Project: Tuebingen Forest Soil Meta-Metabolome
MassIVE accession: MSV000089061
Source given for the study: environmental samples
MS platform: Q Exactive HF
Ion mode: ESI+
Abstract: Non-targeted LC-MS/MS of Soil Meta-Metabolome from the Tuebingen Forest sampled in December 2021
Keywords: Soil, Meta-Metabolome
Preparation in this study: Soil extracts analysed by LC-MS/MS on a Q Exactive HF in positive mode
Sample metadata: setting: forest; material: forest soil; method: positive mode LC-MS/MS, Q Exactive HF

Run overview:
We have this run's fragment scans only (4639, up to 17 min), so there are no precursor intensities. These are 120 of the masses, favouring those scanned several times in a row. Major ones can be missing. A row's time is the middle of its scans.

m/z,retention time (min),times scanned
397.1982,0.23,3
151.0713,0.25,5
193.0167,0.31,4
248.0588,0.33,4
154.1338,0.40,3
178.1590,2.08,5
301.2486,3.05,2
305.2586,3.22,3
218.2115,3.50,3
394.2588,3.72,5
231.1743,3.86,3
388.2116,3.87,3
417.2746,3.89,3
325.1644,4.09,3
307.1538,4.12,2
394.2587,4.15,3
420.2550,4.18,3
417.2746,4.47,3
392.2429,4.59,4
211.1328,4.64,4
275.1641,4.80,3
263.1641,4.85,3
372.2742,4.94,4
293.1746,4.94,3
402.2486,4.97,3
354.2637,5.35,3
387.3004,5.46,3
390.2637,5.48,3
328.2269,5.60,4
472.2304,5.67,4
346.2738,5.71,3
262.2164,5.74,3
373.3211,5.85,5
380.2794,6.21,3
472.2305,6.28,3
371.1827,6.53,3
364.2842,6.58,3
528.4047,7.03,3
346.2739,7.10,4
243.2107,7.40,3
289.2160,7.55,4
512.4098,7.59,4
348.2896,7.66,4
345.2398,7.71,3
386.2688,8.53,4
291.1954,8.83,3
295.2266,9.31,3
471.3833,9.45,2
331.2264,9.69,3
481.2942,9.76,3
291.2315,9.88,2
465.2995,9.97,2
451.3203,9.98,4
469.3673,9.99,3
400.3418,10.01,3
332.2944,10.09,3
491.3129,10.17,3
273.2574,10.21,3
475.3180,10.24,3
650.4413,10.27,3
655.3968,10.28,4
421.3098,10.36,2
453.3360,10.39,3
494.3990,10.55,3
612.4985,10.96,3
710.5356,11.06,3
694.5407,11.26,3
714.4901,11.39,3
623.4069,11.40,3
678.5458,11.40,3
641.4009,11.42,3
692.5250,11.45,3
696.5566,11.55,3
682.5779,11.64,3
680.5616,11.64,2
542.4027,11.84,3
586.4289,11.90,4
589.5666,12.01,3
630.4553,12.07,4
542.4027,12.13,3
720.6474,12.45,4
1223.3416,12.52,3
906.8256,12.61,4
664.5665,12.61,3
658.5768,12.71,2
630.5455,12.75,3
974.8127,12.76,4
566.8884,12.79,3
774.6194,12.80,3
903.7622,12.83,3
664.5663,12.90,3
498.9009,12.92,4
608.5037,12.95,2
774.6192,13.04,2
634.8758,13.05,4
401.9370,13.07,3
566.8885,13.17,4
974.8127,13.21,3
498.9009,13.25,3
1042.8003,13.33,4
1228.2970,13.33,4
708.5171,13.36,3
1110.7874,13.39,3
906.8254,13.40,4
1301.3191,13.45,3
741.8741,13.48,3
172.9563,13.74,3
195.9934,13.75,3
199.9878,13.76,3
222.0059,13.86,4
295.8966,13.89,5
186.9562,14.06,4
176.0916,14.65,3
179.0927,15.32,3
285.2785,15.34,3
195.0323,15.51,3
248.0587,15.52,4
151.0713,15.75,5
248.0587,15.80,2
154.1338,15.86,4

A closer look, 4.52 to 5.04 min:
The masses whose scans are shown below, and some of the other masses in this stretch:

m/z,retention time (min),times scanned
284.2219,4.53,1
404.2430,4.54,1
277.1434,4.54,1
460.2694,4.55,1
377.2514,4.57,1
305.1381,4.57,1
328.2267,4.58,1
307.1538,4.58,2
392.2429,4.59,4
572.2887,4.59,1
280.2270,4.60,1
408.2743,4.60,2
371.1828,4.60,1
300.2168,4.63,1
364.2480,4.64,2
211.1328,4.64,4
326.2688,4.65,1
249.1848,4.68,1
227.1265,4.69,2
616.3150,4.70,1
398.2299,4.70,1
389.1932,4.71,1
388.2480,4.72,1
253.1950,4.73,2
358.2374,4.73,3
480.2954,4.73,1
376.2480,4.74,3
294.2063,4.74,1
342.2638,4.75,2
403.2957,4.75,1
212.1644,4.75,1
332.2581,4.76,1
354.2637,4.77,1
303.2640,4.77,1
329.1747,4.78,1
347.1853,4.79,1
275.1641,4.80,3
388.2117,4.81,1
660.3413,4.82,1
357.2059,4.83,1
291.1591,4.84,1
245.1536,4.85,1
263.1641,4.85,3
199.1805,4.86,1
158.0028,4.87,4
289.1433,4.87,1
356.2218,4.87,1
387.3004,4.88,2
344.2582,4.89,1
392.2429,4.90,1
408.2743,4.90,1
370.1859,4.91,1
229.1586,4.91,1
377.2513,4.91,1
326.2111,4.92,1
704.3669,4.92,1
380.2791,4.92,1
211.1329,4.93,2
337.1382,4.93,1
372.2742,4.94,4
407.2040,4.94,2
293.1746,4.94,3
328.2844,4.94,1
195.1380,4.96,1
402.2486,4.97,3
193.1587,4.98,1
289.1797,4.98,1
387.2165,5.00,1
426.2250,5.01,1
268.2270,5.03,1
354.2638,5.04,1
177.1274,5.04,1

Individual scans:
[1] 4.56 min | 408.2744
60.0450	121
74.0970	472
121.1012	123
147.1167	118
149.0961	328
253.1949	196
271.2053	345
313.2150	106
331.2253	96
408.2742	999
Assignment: Ion formula C23H38NO5+; adduct and structure open. Estimated probability 0.99.
Peak assignments:
- 149.0961 C10H13O+
- 271.2053 C19H27O+
- 408.2742 C23H38NO5+ (precursor)

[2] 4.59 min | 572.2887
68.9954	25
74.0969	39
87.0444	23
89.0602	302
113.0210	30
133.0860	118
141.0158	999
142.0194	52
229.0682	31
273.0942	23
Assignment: Ranked ion formulas (unconfirmed): C22H47NNaO14+, score 0.51. If right, neutral C22H47NO14, [M+Na]+. Low-mass fragments fit 89.0602 C4H9O2+. Often a marker: 89.0602 (polyethylene glycol unit); isomers are possible.

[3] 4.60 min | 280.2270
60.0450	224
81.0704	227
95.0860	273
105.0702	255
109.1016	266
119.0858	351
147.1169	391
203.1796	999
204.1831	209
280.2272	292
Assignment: Likely formula C17H29NO2 ([M+H]+, ion C17H30NO2+). Estimated probability 0.79.
Peak assignments:
- 60.0450 C2H6NO+
- 81.0704 C6H9+
- 95.0860 C7H11+
- 105.0702 C8H9+
- 109.1016 C8H13+
- 119.0858 C9H11+
- 203.1796 C15H23+ loss of C2H7NO2
- 280.2272 C17H30NO2+ (precursor)

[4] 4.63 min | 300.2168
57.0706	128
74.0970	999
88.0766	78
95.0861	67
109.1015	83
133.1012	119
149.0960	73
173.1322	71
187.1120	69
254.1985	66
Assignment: Ion formula C16H30NO4+; adduct and structure open. Estimated probability 0.99.
Peak assignments:
- 57.0706 C4H9+
- 95.0861 C7H11+
- 109.1015 C8H13+
- 149.0960 C10H13O+
- 187.1120 C13H15O+

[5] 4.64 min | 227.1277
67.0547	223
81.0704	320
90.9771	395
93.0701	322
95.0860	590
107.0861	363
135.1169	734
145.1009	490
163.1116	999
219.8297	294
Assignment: Likely formula C12H18O4 ([M+H]+, ion C12H19O4+). Estimated probability 0.87.
Peak assignments:
- 67.0547 C5H7+
- 81.0704 C6H9+
- 93.0701 C7H9+
- 95.0860 C7H11+
- 107.0861 C8H11+
- 163.1116 C11H15O+ loss of CH2O2 + H2O

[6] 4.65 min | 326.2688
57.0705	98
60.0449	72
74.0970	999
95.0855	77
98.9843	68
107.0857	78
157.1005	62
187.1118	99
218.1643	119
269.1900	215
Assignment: Ion formula C19H36NO3+; adduct and structure open. Estimated probability 0.98.
Peak assignments:
- 57.0705 C4H9+
- 60.0449 C2H6NO+
- 74.0970 C4H12N+
- 95.0855 C7H11+
- 107.0857 C8H11+
- 157.1005 C12H13+

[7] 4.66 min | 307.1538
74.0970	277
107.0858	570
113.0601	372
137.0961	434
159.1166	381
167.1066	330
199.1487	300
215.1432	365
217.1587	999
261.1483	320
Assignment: Likely formula C17H22O5 ([M+H]+, ion C17H23O5+). Estimated probability 0.73.
Candidates for C17H22O5 [M+H]+, with the chance of each:
- Tenulin, CC1CC2OC(=O)C3(C)C2C(OC3(C)O)C2(C)C(=O)C=CC12, p=0.34
- CC1CCC23C4C(=O)OC2(C1)OC1OC(=O)C4C1(C)C3(C)C, p=0.08
- other, p=0.58
Peak assignments:
- 107.0858 C8H11+
- 113.0601 C6H9O2+
- 137.0961 C9H13O+
- 167.1066 C10H15O2+
- 199.1487 C15H19+
- 215.1432 C15H19O+ loss of C2H4O4
- 217.1587 C15H21O+ loss of C2H2O4
- 261.1483 C16H21O3+ loss of CH2O2

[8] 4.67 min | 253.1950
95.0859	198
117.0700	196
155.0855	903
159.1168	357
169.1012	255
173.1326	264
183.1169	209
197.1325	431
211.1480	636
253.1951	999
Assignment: Ion formula C19H25+; adduct and structure open. Estimated probability 1.00.
Peak assignments:
- 95.0859 C7H11+
- 117.0700 C9H9+
- 155.0855 C12H11+ loss of C7H14
- 169.1012 C13H13+ loss of C6H12
- 183.1169 C14H15+ loss of C5H10
- 197.1325 C15H17+ loss of C4H8
- 211.1480 C16H19+ loss of C3H6
- 253.1951 C19H25+ (precursor)

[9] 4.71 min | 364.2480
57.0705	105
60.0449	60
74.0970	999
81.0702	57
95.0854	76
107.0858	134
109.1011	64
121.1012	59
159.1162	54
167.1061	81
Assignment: Ion formula C21H34NO4+; adduct and structure open. Estimated probability 1.00.
Peak assignments:
- 57.0705 C4H9+
- 81.0702 C6H9+
- 95.0854 C7H11+
- 107.0858 C8H11+
- 109.1011 C8H13+
- 167.1061 C10H15O2+

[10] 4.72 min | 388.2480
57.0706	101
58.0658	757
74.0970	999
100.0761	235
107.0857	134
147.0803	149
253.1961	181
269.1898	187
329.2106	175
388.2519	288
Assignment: Ion formula C23H34NO4+; adduct and structure open. Another ion of the same compound would help confirm this. Estimated probability 0.95.
Peak assignments:
- 57.0706 C4H9+
- 58.0658 C3H8N+
- 74.0970 C4H12N+
- 100.0761 C5H10NO+
- 107.0857 C8H11+
- 147.0803 C10H11O+
- 253.1961 C19H25+
- 269.1898 C19H25O+
- 388.2519 C23H34NO4+ (precursor)

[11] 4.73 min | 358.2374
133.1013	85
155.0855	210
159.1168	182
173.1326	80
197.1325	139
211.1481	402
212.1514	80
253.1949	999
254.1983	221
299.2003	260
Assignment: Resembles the [M+CH3CN+H]+ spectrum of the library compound (C=CC1(C)C=C2C(O)CC3C(C)(C(=O)O)CCCC3(C)C2CC1, m/z 360.2533); the precursor differs by -H2. 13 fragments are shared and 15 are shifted. Likely C20H28O3, observed as [M+CH3CN+H]+. The link is tentative.
Peak assignments:
- 155.0855 C12H11+
- 197.1325 C15H17+
- 211.1481 C16H19+
- 253.1949 C19H25+
- 299.2003 C20H27O2+ loss of C2H5NO

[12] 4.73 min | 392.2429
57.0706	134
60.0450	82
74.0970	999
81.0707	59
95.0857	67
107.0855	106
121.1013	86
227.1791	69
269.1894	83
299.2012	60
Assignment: Ion formula C22H34NO5+; adduct and structure open. Estimated probability 0.95.
Peak assignments:
- 57.0706 C4H9+
- 60.0450 C2H6NO+
- 74.0970 C4H12N+
- 81.0707 C6H9+
- 95.0857 C7H11+
- 107.0855 C8H11+
- 227.1791 C17H23+
- 299.2012 C20H27O2+ loss of C2H7NO3

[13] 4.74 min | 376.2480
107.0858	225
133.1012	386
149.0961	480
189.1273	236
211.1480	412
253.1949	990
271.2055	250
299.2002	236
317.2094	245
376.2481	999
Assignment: Ion formula C22H34NO4+; adduct and structure open. Estimated probability 1.00. Likely class: Prenol lipids.
Peak assignments:
- 107.0858 C8H11+
- 149.0961 C10H13O+
- 189.1273 C13H17O+
- 211.1480 C16H19+
- 253.1949 C19H25+
- 271.2055 C19H27O+
- 299.2002 C20H27O2+ loss of C2H7NO2
- 376.2481 C22H34NO4+ (precursor)

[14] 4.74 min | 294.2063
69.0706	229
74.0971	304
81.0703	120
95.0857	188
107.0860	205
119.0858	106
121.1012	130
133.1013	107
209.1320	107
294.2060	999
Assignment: Ion formula C17H28NO3+; adduct and structure open. Estimated probability 1.00.
Peak assignments:
- 69.0706 C5H9+
- 81.0703 C6H9+
- 95.0857 C7H11+
- 107.0860 C8H11+
- 119.0858 C9H11+
- 209.1320 C16H17+
- 294.2060 C17H28NO3+ (precursor)

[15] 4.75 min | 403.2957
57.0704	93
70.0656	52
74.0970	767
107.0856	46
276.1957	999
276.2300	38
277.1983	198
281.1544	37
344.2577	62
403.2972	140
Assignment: Ion formula probably C24H39N2O3+. Another ion of the same compound would help confirm this. Estimated probability 0.80.
Peak assignments:
- 57.0704 C4H9+
- 70.0656 C4H8N+
- 74.0970 C4H12N+
- 107.0856 C8H11+
- 276.1957 C17H26NO2+
- 403.2972 C24H39N2O3+ (precursor)

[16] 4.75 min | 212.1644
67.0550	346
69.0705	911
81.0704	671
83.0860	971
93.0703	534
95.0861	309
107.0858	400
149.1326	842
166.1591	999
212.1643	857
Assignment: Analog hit: Dodecanedioic acid | O=C(O)CCCCCCCCCCC(=O)O | [M+H-H2O]+ | delta -0.9840 | +HN -O. 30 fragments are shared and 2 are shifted. That gives C12H22NO2+. Probably O replaced by NH (such as acid to amide); the site is not known. Treat the relationship as a lead only.
Peak assignments:
- 67.0550 C5H7+
- 69.0705 C5H9+
- 81.0704 C6H9+
- 83.0860 C6H11+
- 93.0703 C7H9+
- 95.0861 C7H11+
- 107.0858 C8H11+
- 149.1326 C11H17+ loss of CH5NO2
- 166.1591 C11H20N+ loss of CH2O2
- 212.1643 C12H22NO2+ (precursor)

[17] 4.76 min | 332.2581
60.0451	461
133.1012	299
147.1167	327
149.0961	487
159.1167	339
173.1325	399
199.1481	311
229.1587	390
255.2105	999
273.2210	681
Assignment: Level 3: related to the [M+CH3CN+H]+ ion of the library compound, C=CC1(C)C=C2C(O)CC3C(C)(C(=O)O)CCCC3(C)C2CC1, with -CO (-27.9949 Da). (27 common, 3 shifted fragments) So [M+CH3CN+H]+ of C19H30O2. The link is tentative.
Peak assignments:
- 199.1481 C15H19+
- 255.2105 C19H27+ loss of C2H7NO2
- 273.2210 C19H29O+ loss of C2H5NO

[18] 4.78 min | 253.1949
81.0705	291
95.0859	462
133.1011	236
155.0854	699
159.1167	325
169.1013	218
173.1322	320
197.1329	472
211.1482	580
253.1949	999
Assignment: Ion formula C19H25+; adduct and structure open. Estimated probability 1.00.
Peak assignments:
- 81.0705 C6H9+
- 95.0859 C7H11+
- 155.0854 C12H11+ loss of C7H14
- 169.1013 C13H13+ loss of C6H12
- 197.1329 C15H17+ loss of C4H8
- 211.1482 C16H19+ loss of C3H6
- 253.1949 C19H25+ (precursor)

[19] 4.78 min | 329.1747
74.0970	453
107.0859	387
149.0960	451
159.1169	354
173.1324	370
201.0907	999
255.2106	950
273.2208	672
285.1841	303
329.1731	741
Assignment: Low-mass fragments fit 149.0960 C10H13O+, 107.0859 C8H11+, 74.0970 C4H12N+.

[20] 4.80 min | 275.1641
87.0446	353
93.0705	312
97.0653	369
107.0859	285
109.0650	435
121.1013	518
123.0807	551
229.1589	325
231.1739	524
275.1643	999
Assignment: Ion formula C17H23O3+; adduct and structure open. Estimated probability 1.00.
Candidates for C17H22O3 [M+H]+, with the chance of each:
- Podocarpic acid, CC1(C(=O)O)CCCC2(C)c3cc(O)ccc3CCC12, p=0.14
- C=C1CCCC2(C)Cc3occ(C)c3C(OC(C)=O)C12, p=0.06
- other, p=0.80
Peak assignments:
- 87.0446 C4H7O2+
- 93.0705 C7H9+
- 97.0653 C6H9O+
- 107.0859 C8H11+
- 109.0650 C7H9O+
- 123.0807 C8H11O+
- 229.1589 C16H21O+ loss of CH2O2
- 231.1739 C16H23O+ loss of CO2
- 275.1643 C17H23O3+ (precursor)

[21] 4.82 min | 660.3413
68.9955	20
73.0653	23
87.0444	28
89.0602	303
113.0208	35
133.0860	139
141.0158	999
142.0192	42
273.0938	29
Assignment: Low-mass fragments fit 89.0602 C4H9O2+. Often a marker: 89.0602 (polyethylene glycol unit); isomers are possible.

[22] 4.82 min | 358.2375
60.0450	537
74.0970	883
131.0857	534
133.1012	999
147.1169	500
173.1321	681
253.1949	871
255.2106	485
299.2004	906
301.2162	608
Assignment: Likely formula C22H31NO3 ([M+H]+, ion C22H32NO3+). Estimated probability 0.80.
Peak assignments:
- 60.0450 C2H6NO+
- 74.0970 C4H12N+
- 253.1949 C19H25+
- 255.2106 C19H27+
- 299.2004 C20H27O2+ loss of C2H5NO
- 301.2162 C20H29O2+ loss of C2H3NO

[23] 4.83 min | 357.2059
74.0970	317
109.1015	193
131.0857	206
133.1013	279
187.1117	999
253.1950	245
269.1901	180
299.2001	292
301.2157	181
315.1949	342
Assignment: Ion formula C22H29O4+; adduct and structure open. Estimated probability 0.96. Likely class: Prenol lipids.
Peak assignments:
- 109.1015 C8H13+
- 187.1117 C13H15O+
- 253.1950 C19H25+
- 269.1901 C19H25O+ loss of C3H4O3
- 299.2001 C20H27O2+ loss of C2H2O2
- 301.2157 C20H29O2+ loss of C2O2

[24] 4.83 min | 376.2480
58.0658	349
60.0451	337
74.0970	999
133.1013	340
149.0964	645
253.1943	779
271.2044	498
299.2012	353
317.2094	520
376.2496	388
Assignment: Ion formula C22H34NO4+; adduct and structure open. Estimated probability 0.99. Likely class: Prenol lipids.
Peak assignments:
- 58.0658 C3H8N+
- 60.0451 C2H6NO+
- 74.0970 C4H12N+
- 149.0964 C10H13O+
- 299.2012 C20H27O2+ loss of C2H7NO2
- 376.2496 C22H34NO4+ (precursor)

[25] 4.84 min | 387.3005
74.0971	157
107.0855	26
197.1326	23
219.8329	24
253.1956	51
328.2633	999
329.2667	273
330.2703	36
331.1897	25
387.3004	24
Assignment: Ranked ion formulas (unconfirmed): C24H39N2O2+, score 0.44.

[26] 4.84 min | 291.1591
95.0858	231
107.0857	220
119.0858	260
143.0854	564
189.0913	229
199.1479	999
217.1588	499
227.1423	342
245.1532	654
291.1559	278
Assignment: Likely formula C17H22O4 ([M+H]+, ion C17H23O4+). Estimated probability 0.83.
Peak assignments:
- 95.0858 C7H11+
- 107.0857 C8H11+
- 119.0858 C9H11+
- 143.0854 C11H11+
- 189.0913 C12H13O2+
- 199.1479 C15H19+ loss of C2H4O4
- 217.1588 C15H21O+ loss of C2H2O3
- 245.1532 C16H21O2+ loss of CH2O2

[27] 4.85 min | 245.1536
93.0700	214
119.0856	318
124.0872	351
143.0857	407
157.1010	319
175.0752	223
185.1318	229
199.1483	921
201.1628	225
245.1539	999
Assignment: Ion formula C16H21O2+; adduct and structure open. Estimated probability 1.00.
Peak assignments:
- 93.0700 C7H9+
- 119.0856 C9H11+
- 143.0857 C11H11+
- 157.1010 C12H13+ loss of C4H8O2
- 175.0752 C11H11O2+ loss of C5H10
- 185.1318 C14H17+ loss of C2H4O2
- 199.1483 C15H19+ loss of CH2O2
- 245.1539 C16H21O2+ (precursor)

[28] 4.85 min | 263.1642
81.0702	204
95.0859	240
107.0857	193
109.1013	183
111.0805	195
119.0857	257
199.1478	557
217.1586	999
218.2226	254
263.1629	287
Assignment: Likely formula C16H22O3 ([M+H]+, ion C16H23O3+). Estimated probability 0.92.
Peak assignments:
- 81.0702 C6H9+
- 95.0859 C7H11+
- 107.0857 C8H11+
- 109.1013 C8H13+
- 111.0805 C7H11O+
- 119.0857 C9H11+
- 199.1478 C15H19+ loss of CH2O2 + H2O
- 217.1586 C15H21O+ loss of CH2O2
- 263.1629 C16H23O3+ (precursor)

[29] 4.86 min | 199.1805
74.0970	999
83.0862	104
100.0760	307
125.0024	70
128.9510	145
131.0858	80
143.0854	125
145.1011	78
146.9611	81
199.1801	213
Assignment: Likely formula C11H22N2O ([M+H]+, ion C11H23N2O+). Estimated probability 0.94. Likely class: Organic carbonic acids and derivatives.
Candidates for C11H22N2O [M+H]+, with the chance of each:
- 3-cyclohexyl-1,1-diethylurea, CCN(CC)C(=O)NC1CCCCC1, p=0.45
- other, p=0.55
Peak assignments:
- 74.0970 C4H12N+
- 83.0862 C6H11+
- 100.0760 C5H10NO+ loss of C6H13N
- 199.1801 C11H23N2O+ (precursor)

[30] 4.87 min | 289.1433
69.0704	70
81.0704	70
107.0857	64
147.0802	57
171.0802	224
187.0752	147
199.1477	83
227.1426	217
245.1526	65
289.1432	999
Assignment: Ion formula C17H21O4+; adduct and structure open. Estimated probability 0.99.
Peak assignments:
- 69.0704 C5H9+
- 81.0704 C6H9+
- 107.0857 C8H11+
- 147.0802 C10H11O+
- 171.0802 C12H11O+
- 187.0752 C12H11O2+
- 199.1477 C15H19+ loss of C2H2O4
- 227.1426 C16H19O+ loss of CH2O3
- 289.1432 C17H21O4+ (precursor)

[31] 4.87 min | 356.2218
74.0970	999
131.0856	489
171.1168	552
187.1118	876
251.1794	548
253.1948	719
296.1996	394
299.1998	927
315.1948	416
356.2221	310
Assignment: Ion formula probably C22H30NO3+. Estimated probability 0.79.
Peak assignments:
- 74.0970 C4H12N+
- 171.1168 C13H15+
- 187.1118 C13H15O+
- 251.1794 C19H23+
- 253.1948 C19H25+
- 356.2221 C22H30NO3+ (precursor)

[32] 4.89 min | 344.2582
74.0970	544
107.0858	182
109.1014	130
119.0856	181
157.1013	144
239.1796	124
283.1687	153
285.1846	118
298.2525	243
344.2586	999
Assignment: Likely formula C22H33NO2 ([M+H]+, ion C22H34NO2+). Estimated probability 0.84.
Candidates for C22H33NO2 [M+H]+, with the chance of each:
- Veatchine, C=C1C2CCC3C(CCC4C5(C)CCCC43C3OCCN3C5)(C2)C1O, p=0.14
- C=C1C2CCC3(CCC4C5(C)CCCC4(CN4CCOC45)C3C2)C1O, p=0.05
- Garryine, C=C1C2CCC3C(CCC4C5(C)CCCC43CN3CCOC35)(C2)C1O, p=0.05
- other, p=0.76
Peak assignments:
- 74.0970 C4H12N+
- 107.0858 C8H11+
- 109.1014 C8H13+
- 119.0856 C9H11+
- 157.1013 C12H13+
- 239.1796 C18H23+
- 285.1846 C19H25O2+ loss of C3H9N
- 298.2525 C21H32N+ loss of CH2O2
- 344.2586 C22H34NO2+ (precursor)

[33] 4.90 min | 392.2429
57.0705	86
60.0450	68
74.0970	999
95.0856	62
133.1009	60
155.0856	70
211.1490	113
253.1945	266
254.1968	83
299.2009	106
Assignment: Ion formula C22H34NO5+; adduct and structure open. Estimated probability 1.00.
Peak assignments:
- 57.0705 C4H9+
- 60.0450 C2H6NO+
- 74.0970 C4H12N+
- 95.0856 C7H11+
- 155.0856 C12H11+
- 211.1490 C16H19+
- 253.1945 C19H25+
- 299.2009 C20H27O2+ loss of C2H7NO3

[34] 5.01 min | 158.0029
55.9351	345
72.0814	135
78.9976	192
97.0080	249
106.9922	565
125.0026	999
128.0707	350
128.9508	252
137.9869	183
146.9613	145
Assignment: Unknown.

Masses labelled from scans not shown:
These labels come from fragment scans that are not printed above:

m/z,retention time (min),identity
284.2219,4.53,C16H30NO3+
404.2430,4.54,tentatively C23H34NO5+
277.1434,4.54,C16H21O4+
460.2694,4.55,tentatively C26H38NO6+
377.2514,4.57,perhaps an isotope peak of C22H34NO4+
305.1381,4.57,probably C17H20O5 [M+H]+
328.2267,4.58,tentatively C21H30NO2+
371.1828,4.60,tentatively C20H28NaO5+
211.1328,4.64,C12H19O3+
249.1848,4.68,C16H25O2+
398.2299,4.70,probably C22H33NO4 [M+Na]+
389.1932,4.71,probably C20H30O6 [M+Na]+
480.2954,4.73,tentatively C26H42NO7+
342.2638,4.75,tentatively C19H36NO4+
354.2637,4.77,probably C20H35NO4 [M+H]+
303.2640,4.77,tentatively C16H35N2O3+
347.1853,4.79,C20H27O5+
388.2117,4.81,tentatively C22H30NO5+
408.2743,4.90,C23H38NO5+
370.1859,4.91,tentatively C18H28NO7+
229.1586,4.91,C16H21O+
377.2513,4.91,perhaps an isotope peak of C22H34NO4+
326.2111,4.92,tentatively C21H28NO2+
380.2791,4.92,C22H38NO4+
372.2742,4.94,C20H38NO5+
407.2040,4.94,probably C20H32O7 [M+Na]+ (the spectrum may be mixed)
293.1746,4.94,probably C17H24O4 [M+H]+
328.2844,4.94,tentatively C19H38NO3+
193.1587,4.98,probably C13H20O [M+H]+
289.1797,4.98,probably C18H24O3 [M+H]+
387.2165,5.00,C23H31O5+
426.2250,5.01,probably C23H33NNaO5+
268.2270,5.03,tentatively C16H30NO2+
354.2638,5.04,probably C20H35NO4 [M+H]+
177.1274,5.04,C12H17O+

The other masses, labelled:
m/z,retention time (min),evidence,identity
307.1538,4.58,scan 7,probably C17H22O5 [M+H]+
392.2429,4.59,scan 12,C22H34NO5+
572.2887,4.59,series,"likely a PEG-type polymer or detergent, in a series with steps of C2H4O"
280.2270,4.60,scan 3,probably C17H29NO2 [M+H]+
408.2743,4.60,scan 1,C23H38NO5+
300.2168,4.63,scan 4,C16H30NO4+
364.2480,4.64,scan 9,C21H34NO4+
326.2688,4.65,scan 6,C19H36NO3+
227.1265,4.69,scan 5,probably C12H18O4 [M+H]+
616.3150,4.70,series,"likely a PEG-type polymer or detergent, in a series with steps of C2H4O"
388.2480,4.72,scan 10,probably C23H34NO4+
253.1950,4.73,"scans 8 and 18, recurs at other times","C19H25+ (perhaps background, or a peak's tail)"
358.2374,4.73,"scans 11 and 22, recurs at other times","probably C20H28O3 [M+CH3CN+H]+ (perhaps background, or a peak's tail)"
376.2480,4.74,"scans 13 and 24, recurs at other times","C22H34NO4+ (perhaps background, or a peak's tail)"
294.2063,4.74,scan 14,C17H28NO3+
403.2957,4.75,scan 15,tentatively C24H39N2O3+
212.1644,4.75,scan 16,C12H22NO2+
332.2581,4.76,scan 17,probably C19H30O2 [M+CH3CN+H]+
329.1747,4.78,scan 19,no label
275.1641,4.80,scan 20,C17H23O3+
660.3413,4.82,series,"likely a PEG-type polymer or detergent, in a series with steps of C2H4O"
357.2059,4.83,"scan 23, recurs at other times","C22H29O4+ (perhaps background, or a peak's tail)"
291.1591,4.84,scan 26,probably C17H22O4 [M+H]+
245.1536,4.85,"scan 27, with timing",probably [M+H-H2O]+ of the molecule that gives 263.1641 (C16H22O3)
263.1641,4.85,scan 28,probably C16H22O3 [M+H]+
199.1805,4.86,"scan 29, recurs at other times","probably C11H22N2O [M+H]+ (perhaps background, or a peak's tail)"
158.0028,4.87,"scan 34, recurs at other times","no label (perhaps background, or a peak's tail)"
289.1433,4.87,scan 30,C17H21O4+
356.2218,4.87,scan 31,tentatively C22H30NO3+
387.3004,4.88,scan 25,no label
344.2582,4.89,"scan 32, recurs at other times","probably C22H33NO2 [M+H]+ (perhaps background, or a peak's tail)"
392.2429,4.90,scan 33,C22H34NO5+
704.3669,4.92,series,"likely a PEG-type polymer or detergent, in a series with steps of C2H4O"
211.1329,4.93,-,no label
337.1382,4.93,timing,probably [M+2Na-H]+ of the molecule that gives 293.1746 (C17H24O4)
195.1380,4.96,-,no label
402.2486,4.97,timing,probably [M+NH4]+ of the molecule that gives 407.2040 (C20H32O7)

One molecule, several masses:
- At 4.85 min, 2 masses probably come from one molecule, C16H22O3: 263.1641 [M+H]+ and 245.1536 [M+H-H2O]+.
- At 4.94 min, 2 masses probably come from one molecule, C20H32O7: 407.2040 [M+Na]+ and 402.2486 [M+NH4]+.
- At 4.94 min, 2 masses probably come from one molecule, C17H24O4: 293.1746 [M+H]+ and 337.1382 [M+2Na-H]+.